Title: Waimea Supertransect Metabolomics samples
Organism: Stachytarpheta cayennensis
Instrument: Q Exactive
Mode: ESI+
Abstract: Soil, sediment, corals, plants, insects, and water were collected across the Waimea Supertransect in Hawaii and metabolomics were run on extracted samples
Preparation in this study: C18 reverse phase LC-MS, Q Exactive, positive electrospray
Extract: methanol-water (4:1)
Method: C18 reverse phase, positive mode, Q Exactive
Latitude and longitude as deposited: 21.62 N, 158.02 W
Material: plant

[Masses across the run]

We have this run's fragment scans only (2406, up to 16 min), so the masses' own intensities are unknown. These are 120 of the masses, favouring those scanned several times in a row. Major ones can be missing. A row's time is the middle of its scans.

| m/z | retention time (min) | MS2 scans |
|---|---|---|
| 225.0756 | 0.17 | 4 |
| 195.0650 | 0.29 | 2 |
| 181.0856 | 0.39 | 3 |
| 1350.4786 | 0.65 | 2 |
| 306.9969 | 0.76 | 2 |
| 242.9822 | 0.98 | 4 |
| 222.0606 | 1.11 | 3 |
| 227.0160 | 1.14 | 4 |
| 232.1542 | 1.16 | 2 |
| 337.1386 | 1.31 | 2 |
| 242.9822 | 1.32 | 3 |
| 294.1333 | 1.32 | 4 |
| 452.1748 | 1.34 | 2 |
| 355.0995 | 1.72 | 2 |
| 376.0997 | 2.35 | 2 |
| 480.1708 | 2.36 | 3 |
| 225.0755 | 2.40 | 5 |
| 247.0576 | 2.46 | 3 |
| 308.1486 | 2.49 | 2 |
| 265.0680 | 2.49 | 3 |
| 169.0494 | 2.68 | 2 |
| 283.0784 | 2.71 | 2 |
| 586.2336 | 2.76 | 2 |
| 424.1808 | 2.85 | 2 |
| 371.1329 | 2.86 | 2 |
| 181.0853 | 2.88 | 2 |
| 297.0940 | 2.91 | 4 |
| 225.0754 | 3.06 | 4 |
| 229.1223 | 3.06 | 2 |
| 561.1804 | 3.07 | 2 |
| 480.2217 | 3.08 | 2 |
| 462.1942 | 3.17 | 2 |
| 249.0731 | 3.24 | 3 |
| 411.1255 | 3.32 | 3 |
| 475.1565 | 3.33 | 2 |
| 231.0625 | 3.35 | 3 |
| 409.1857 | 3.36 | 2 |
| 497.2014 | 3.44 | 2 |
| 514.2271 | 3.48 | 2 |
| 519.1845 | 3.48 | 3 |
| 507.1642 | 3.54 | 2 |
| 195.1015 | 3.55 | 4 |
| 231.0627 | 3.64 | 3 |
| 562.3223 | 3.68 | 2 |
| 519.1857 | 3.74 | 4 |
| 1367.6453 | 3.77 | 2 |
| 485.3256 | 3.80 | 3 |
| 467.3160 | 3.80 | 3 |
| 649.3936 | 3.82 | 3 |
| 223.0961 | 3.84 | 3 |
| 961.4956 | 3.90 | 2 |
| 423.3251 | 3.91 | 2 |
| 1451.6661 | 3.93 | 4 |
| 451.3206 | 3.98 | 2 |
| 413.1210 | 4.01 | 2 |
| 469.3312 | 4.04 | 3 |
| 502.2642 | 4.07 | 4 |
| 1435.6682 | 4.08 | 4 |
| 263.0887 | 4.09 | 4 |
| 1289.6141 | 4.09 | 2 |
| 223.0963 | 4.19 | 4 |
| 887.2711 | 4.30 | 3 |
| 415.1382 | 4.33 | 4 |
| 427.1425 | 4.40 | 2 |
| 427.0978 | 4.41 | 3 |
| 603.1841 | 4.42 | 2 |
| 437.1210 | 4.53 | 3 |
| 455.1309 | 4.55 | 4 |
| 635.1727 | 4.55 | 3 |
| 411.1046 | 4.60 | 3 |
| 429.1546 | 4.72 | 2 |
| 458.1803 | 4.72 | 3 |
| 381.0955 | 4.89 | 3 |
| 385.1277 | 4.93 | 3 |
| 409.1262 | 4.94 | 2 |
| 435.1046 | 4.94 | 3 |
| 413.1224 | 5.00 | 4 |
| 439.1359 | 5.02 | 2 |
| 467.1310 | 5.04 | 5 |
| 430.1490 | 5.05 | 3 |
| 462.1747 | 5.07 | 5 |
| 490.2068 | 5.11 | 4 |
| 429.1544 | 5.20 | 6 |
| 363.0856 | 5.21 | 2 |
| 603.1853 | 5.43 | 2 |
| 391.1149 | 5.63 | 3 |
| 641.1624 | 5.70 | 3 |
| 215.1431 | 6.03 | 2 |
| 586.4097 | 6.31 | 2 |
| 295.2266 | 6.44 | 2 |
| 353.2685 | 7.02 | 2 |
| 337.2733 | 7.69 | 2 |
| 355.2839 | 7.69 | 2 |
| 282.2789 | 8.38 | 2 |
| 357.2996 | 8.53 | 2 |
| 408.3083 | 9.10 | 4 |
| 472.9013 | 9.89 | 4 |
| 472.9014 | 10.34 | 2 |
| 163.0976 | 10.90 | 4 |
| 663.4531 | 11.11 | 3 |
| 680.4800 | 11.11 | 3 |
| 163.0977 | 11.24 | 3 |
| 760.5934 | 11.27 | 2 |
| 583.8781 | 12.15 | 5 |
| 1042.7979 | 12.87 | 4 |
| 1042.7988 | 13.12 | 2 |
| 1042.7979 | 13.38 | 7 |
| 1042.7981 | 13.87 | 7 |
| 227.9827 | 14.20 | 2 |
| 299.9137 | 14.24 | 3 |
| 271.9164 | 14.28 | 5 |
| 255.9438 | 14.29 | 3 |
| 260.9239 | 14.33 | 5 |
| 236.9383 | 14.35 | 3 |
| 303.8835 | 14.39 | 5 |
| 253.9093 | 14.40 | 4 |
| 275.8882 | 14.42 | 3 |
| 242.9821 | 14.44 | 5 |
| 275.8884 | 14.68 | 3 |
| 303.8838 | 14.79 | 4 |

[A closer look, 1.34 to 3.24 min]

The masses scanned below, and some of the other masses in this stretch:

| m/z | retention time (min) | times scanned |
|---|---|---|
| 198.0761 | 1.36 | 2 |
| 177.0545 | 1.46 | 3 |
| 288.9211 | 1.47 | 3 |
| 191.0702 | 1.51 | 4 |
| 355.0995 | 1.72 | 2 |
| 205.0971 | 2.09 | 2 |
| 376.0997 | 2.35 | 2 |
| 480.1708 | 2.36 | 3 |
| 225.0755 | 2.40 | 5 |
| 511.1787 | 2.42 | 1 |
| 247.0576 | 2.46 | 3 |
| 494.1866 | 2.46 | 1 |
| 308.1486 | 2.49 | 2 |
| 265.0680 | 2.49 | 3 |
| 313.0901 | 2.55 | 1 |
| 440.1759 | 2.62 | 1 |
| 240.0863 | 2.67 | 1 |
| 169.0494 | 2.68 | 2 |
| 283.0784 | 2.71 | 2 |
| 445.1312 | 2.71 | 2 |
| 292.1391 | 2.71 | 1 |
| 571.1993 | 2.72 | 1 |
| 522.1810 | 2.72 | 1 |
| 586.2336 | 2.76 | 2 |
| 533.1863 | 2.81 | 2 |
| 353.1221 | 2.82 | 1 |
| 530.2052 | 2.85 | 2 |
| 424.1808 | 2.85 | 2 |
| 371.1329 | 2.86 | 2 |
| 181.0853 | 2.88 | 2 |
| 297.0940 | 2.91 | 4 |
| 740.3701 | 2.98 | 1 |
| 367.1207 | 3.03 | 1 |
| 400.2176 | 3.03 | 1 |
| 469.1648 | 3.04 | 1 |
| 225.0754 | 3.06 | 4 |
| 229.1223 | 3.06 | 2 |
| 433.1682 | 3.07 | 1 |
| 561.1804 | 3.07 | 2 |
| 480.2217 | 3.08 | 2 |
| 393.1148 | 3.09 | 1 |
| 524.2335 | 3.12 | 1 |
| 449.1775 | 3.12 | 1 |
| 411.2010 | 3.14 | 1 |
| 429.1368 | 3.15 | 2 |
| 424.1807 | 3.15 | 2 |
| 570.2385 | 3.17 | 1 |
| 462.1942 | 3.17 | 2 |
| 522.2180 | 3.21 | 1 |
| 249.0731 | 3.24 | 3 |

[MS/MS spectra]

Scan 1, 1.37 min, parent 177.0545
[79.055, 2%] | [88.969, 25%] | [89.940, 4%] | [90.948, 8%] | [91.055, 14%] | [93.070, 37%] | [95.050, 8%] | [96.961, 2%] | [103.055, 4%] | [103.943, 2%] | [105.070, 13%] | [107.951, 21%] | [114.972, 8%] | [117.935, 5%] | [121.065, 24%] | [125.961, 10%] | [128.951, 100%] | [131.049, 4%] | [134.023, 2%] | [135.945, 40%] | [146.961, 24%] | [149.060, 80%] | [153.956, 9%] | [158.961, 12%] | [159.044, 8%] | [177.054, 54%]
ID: Ion formula probably C10H9O3+. Some main peaks are unassigned, so the spectrum may be mixed.

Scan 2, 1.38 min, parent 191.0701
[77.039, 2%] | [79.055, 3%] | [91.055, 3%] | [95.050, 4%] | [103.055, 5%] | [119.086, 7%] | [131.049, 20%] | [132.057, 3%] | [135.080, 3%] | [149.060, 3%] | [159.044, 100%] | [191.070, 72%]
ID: Level 3: related to the [M+H-H2O]+ ion of Sinapyl alcohol, COc1cc(C=CCO)cc(OC)c1O, with -H2 (-2.0157 Da). (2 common, 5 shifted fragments) Ion formula C11H11O3+. Treat the relationship as a lead only.
Annotated peaks:
191.070 C11H11O3+ precursor
159.044 C10H7O2+ loss of CH4O
149.060 C9H9O2+ loss of C2H2O
135.080 C9H11O+ loss of C2O2
131.049 C9H7O+ loss of C2H4O2
119.086 C9H11+ loss of C2O3
103.055 C8H7+ loss of C3H4O3
95.050 C6H7O+ loss of C5H4O2
91.055 C7H7+ loss of C4H4O3
79.055 C6H7+ loss of C5H4O3
77.039 C6H5+ loss of C5H6O3

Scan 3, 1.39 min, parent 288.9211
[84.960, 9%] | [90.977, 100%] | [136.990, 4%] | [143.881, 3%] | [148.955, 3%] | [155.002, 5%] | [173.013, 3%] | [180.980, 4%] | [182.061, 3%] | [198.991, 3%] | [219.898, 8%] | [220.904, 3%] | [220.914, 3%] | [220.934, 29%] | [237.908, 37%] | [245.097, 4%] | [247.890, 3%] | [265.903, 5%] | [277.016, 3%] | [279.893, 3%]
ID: Reads as inorganic or metal-containing ion. Estimated probability 0.80.

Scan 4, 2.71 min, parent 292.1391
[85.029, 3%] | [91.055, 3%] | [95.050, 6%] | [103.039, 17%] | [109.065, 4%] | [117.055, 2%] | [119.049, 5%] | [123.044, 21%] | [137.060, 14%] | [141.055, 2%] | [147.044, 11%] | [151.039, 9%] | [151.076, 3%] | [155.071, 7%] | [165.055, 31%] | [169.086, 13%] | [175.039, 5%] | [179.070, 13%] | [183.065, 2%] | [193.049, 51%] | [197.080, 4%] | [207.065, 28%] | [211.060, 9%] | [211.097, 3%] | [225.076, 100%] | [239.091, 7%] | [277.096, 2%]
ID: C12H22NO7+; most likely C12H18O7 as [M+NH4]+. No structure assigned. Estimated probability 0.96.
Annotated peaks:
239.091 C12H15O5+ loss of 2 H2O + NH3
225.076 C11H13O5+
211.060 C10H11O5+
207.065 C11H11O4+
197.080 C10H13O4+
193.049 C10H9O4+
179.070 C10H11O3+
175.039 C10H7O3+
169.086 C9H13O3+ loss of C3H9NO4
165.055 C9H9O3+
155.071 C8H11O3+ loss of C4H11NO4
151.039 C8H7O3+
147.044 C9H7O2+
137.060 C8H9O2+
123.044 C7H7O2+
119.049 C8H7O+
103.039 C4H7O3+ loss of C8H15NO4
95.050 C6H7O+ loss of C6H15NO6
Ranked candidates for C12H18O7 [M+NH4]+:
COC(=O)C1C(OC)OC(O)C2C(C)OC(=O)CC12 (0.10)
something else (0.90)

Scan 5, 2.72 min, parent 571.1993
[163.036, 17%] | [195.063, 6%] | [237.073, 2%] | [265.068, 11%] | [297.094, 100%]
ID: Appears at about the same time as scan 4, and together they fit one molecule, C12H18O7, as [M+NH4]+ there and [2M+Na]+ here. So this ion is probably C24H36NaO14+.
Annotated peaks:
297.094 C12H18NaO7+
265.068 C11H14NaO6+
195.063 C8H12NaO4+
163.036 C7H8NaO3+

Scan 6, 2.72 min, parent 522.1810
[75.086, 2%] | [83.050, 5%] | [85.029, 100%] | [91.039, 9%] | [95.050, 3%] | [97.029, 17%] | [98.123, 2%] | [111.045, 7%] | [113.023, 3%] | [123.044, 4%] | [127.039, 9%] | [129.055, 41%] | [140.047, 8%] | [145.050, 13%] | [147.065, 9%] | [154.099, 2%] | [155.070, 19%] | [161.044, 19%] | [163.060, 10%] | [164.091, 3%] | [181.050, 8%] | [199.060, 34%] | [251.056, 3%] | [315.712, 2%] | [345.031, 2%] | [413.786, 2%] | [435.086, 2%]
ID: C21H32NO14+; most likely C21H28O14 as [M+NH4]+. No structure assigned. Estimated probability 0.99.
Annotated peaks:
199.060 C9H11O5+
181.050 C9H9O4+
163.060 C6H11O5+
161.044 C6H9O5+
155.070 C8H11O3+
147.065 C6H11O4+
145.050 C6H9O4+
129.055 C6H9O3+
127.039 C6H7O3+
123.044 C7H7O2+
111.045 C6H7O2+
97.029 C5H5O2+
91.039 C3H7O3+
85.029 C4H5O2+
83.050 C5H7O+

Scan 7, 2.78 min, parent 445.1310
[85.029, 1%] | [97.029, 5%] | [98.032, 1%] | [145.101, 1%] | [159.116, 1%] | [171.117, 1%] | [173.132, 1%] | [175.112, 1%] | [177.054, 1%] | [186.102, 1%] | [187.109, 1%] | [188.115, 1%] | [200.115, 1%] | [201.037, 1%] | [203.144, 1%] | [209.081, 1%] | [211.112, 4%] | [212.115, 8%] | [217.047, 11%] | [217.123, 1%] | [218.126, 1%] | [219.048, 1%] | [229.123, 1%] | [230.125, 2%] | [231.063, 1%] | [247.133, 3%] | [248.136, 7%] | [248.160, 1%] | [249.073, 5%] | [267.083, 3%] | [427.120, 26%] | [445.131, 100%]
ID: C17H26NaO12+; most likely C17H26O12 as [M+Na]+. No structure assigned. Estimated probability 0.98. Class: Prenol lipids.
Annotated peaks:
445.131 C17H26NaO12+ precursor
427.120 C17H24NaO11+ loss of H2O
267.083 C11H16NaO6+ loss of C6H10O6
249.073 C11H14NaO5+ loss of C6H12O7
247.133 C15H19O3+
231.063 C11H12NaO4+
229.123 C15H17O2+
219.048 C6H12NaO7+
217.047 C10H10NaO4+
211.112 C15H15O+
201.037 C6H10NaO6+
187.109 C11H16NaO+
173.132 C13H17+
97.029 C5H5O2+

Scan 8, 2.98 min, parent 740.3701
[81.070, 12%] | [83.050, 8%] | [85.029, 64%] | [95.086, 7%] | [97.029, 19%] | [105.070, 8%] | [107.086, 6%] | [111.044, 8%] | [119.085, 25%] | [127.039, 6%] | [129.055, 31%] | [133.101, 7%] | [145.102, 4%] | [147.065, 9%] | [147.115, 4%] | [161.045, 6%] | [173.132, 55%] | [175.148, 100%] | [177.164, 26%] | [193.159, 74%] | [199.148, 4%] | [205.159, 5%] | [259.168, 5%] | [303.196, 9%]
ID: Tentative formulas, best first: C33H58NO17+ 0.58. Top candidate: [M+NH4]+ of C33H54O17. Assuming C33H58NO17+: fragments: 303.196 C19H27O3+, 205.159 C14H21O+, 199.148 C15H19+, 193.159 C13H21O+, 177.164 C13H21+, 175.148 C13H19+, 173.132 C13H17+, 161.045 C6H9O5+, 147.065 C6H11O4+, 133.101 C10H13+, 129.055 C6H9O3+, 127.039 C6H7O3+, 119.085 C9H11+, 111.044 C6H7O2+, 107.086 C8H11+, 105.070 C8H9+, 97.029 C5H5O2+, 95.086 C7H11+, 85.029 C4H5O2+, 83.050 C5H7O+, 81.070 C6H9+.

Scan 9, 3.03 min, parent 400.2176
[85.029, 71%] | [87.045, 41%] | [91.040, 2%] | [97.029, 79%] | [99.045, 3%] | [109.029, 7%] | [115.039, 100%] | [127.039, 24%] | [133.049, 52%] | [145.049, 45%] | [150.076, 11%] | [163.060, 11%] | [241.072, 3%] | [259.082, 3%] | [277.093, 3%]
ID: C16H34NO10+; most likely C16H30O10 as [M+NH4]+. No structure assigned. Estimated probability 0.99.
Annotated peaks:
163.060 C6H11O5+
150.076 C5H12NO4+
145.049 C6H9O4+
133.049 C5H9O4+
127.039 C6H7O3+
115.039 C5H7O3+
109.029 C6H5O2+
97.029 C5H5O2+
87.045 C4H7O2+
85.029 C4H5O2+
Ranked candidates for C16H30O10 [M+NH4]+:
CC(C)CCOC1OC(COC2OCC(O)C(O)C2O)C(O)C(O)C1O (0.13)
CCCCCOC1OC(COC2OCC(O)C(O)C2O)C(O)C(O)C1O (in silico) (0.07)
something else (0.80)

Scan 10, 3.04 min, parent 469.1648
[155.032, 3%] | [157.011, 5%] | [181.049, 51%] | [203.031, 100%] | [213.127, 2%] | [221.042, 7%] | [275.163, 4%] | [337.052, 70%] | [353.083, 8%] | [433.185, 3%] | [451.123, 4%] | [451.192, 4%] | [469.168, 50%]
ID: No confident match or formula.

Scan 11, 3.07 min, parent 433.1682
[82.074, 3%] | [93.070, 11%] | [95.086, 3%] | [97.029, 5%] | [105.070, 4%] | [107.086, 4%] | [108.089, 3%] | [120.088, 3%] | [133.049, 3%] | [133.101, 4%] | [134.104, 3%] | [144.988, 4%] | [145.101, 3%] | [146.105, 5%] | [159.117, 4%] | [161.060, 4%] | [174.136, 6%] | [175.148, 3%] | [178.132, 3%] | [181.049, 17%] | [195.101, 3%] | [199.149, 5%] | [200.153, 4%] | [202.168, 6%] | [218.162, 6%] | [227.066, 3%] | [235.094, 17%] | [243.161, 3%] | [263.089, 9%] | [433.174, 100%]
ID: Fragments with one fitting formula: 159.117 C12H15+, 145.101 C11H13+, 133.101 C10H13+, 107.086 C8H11+, 105.070 C8H9+, 97.029 C5H5O2+, 95.086 C7H11+, 93.070 C7H9+.

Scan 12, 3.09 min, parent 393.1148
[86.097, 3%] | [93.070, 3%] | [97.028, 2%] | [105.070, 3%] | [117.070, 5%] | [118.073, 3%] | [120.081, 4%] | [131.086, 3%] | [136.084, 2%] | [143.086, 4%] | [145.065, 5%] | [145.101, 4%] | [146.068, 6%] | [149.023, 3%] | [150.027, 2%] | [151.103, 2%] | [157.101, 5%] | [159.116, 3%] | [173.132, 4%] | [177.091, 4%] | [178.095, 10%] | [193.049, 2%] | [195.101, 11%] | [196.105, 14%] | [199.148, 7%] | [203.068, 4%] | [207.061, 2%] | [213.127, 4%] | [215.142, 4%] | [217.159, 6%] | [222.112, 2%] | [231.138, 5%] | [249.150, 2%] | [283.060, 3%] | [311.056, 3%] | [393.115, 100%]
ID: Fragments with one fitting formula: 173.132 C13H17+, 159.116 C12H15+, 157.101 C12H13+, 145.101 C11H13+, 143.086 C11H11+, 131.086 C10H11+, 120.081 C8H10N+, 117.070 C9H9+, 105.070 C8H9+, 97.028 C5H5O2+, 93.070 C7H9+. Possible markers: 120.081 (phenylalanine immonium).

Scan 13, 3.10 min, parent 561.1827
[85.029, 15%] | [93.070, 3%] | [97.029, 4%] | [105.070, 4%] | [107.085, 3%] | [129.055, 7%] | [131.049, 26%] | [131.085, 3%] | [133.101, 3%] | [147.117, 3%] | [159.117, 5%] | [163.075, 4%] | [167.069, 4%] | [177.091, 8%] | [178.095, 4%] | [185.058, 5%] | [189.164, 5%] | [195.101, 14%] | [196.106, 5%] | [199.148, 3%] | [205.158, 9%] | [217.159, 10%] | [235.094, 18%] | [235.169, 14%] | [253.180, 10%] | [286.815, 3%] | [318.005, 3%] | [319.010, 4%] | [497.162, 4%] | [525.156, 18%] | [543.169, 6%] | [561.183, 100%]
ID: Level 4: C24H23F3N8O5 | [M+H]+.
Annotated peaks:
561.183 C24H24F3N8O5+ precursor
525.156 C24H21F2N7O5+•
497.162 C23H21F2N7O4+•
217.159 C15H21O+
189.164 C14H21+
177.091 C11H13O2+
163.075 C10H11O2+
159.117 C12H15+
147.117 C11H15+
133.101 C10H13+
131.085 C10H11+
131.049 C9H7O+
129.055 C6H9O3+
107.085 C8H11+
85.029 C4H5O2+

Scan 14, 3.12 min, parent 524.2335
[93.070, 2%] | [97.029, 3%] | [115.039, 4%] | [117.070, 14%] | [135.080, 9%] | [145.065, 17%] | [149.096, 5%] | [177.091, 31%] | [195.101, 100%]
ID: C22H38NO13+; most likely C22H34O13 as [M+NH4]+. No structure assigned. Estimated probability 0.99.
Annotated peaks:
195.101 C11H15O3+
177.091 C11H13O2+
149.096 C10H13O+
145.065 C10H9O+
135.080 C9H11O+
117.070 C9H9+

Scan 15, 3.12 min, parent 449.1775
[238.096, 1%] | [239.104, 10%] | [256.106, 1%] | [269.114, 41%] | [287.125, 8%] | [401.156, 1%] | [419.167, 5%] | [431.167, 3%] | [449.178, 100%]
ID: C21H30NaO9+; most likely C21H30O9 as [M+Na]+. No structure assigned. Estimated probability 0.98.
Annotated peaks:
449.178 C21H30NaO9+ precursor
431.167 C21H28NaO8+ loss of H2O
419.167 C20H28NaO8+ loss of CH2O
287.125 C15H20NaO4+ loss of C6H10O5
269.114 C15H18NaO3+ loss of C6H12O6
239.104 C14H16NaO2+

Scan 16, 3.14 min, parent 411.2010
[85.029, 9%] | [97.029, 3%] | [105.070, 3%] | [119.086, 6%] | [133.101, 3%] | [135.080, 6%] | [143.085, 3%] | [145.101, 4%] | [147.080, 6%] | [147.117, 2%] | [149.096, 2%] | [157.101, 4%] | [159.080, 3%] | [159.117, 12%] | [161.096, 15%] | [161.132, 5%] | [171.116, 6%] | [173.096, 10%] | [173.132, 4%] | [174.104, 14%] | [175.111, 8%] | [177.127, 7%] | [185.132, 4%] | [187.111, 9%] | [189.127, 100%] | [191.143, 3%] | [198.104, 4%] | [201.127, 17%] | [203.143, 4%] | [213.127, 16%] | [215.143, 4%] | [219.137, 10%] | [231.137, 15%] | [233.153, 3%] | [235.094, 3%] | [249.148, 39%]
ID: C21H31O8+; most likely C21H30O8 as [M+H]+. No structure assigned. Estimated probability 0.77.
Annotated peaks:
249.148 C15H21O3+ loss of C6H10O5
231.137 C15H19O2+ loss of C6H12O6
219.137 C14H19O2+ loss of C7H12O6
213.127 C15H17O+ loss of C6H14O7
201.127 C14H17O+
189.127 C13H17O+
187.111 C13H15O+
185.132 C14H17+
177.127 C12H17O+
175.111 C12H15O+
174.104 C12H14O+•
173.096 C12H13O+
171.116 C13H15+
161.132 C12H17+
161.096 C11H13O+
159.117 C12H15+
147.080 C10H11O+
145.101 C11H13+
135.080 C9H11O+
119.086 C9H11+
85.029 C4H5O2+

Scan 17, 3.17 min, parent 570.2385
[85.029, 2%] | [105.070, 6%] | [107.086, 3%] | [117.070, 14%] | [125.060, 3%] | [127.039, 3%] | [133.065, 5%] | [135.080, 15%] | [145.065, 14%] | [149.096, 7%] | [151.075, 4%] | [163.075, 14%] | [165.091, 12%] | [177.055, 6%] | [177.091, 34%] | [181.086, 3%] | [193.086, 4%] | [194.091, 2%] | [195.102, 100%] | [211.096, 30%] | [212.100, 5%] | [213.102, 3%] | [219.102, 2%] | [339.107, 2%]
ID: C23H40NO15+; most likely C23H36O15 as [M+NH4]+. No structure assigned. Estimated probability 0.84. Class: Prenol lipids. This scan alone may not settle the call.
Annotated peaks:
211.096 C11H15O4+
195.102 C11H15O3+
193.086 C11H13O3+
177.091 C11H13O2+
177.055 C10H9O3+
165.091 C10H13O2+
163.075 C10H11O2+
149.096 C10H13O+
145.065 C10H9O+
135.080 C9H11O+
133.065 C9H9O+
117.070 C9H9+
105.070 C8H9+

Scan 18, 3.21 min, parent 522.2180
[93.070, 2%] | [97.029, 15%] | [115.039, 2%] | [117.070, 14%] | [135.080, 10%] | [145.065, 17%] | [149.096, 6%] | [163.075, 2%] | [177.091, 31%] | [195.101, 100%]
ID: C22H36NO13+; most likely C22H32O13 as [M+NH4]+. No structure assigned. Estimated probability 0.98.
Annotated peaks:
195.101 C11H15O3+
177.091 C11H13O2+
149.096 C10H13O+
145.065 C10H9O+
135.080 C9H11O+
117.070 C9H9+
97.029 C5H5O2+

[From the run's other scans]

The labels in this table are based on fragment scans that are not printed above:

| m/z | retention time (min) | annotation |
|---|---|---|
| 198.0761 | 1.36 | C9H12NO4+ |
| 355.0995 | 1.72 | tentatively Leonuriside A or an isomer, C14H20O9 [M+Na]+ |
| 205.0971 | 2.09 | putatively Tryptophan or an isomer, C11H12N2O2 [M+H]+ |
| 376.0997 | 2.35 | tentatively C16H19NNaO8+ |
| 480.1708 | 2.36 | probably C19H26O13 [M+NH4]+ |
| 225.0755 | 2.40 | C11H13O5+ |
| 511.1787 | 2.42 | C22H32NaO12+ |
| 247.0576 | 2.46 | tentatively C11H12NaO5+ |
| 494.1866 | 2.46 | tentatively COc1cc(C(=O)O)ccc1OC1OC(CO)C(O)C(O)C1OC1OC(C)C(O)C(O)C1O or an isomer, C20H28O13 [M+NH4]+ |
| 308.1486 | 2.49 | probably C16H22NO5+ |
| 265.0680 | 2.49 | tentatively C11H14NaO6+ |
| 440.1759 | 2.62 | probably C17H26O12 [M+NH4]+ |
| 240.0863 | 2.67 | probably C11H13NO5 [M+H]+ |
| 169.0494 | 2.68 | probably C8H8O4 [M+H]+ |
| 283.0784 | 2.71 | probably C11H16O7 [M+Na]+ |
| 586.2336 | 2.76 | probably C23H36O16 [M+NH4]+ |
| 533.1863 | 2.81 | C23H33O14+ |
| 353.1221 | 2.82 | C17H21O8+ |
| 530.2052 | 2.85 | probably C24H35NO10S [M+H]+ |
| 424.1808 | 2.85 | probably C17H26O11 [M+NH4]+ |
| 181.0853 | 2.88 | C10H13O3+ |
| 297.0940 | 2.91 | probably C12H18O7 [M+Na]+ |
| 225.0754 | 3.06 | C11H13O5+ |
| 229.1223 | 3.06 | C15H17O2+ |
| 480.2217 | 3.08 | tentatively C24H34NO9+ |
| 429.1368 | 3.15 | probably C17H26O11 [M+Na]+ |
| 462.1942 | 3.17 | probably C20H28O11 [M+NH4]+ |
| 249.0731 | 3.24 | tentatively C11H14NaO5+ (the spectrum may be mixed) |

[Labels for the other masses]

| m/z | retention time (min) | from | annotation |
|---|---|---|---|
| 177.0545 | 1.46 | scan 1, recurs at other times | tentatively C10H9O3+ (the spectrum may be mixed) (perhaps background, or a peak's tail) |
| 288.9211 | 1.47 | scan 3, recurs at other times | probably an inorganic or metal-containing ion (perhaps background, or a peak's tail) |
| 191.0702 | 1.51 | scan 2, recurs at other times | C11H11O3+ (perhaps background, or a peak's tail) |
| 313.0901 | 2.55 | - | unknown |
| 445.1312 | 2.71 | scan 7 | probably C17H26O12 [M+Na]+ |
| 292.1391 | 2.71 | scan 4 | probably C12H18O7 [M+NH4]+ |
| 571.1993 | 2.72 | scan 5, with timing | probably [2M+Na]+ of the molecule that gives 292.1391 (C12H18O7) |
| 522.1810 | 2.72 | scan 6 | probably C21H28O14 [M+NH4]+ |
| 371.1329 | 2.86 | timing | probably [M+H-2H2O]+ of the molecule that gives 424.1808 (C17H26O11) |
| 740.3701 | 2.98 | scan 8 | unknown |
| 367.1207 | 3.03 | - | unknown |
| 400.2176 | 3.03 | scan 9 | probably C16H30O10 [M+NH4]+ |
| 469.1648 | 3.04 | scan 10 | unknown |
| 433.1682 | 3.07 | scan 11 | unknown |
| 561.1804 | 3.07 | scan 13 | probably C24H23F3N8O5 [M+H]+ |
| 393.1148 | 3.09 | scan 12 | unknown |
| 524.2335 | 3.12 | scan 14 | probably C22H34O13 [M+NH4]+ |
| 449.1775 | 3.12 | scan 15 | probably C21H30O9 [M+Na]+ |
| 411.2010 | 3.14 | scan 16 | probably C21H30O8 [M+H]+ |
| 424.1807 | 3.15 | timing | probably [M+NH4]+ of the molecule that gives 429.1368 (C17H26O11) |
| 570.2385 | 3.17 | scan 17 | probably C23H36O15 [M+NH4]+ |
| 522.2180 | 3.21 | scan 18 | probably C22H32O13 [M+NH4]+ |

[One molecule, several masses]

- At 2.71 min, 2 masses probably come from one molecule, C12H18O7: 292.1391 [M+NH4]+ and 571.1993 [2M+Na]+.
- At 2.85 min, 2 masses probably come from one molecule, C17H26O11: 424.1808 [M+NH4]+ and 371.1329 [M+H-2H2O]+.
- At 3.15 min, 2 masses probably come from one molecule, C17H26O11: 429.1368 [M+Na]+ and 424.1807 [M+NH4]+.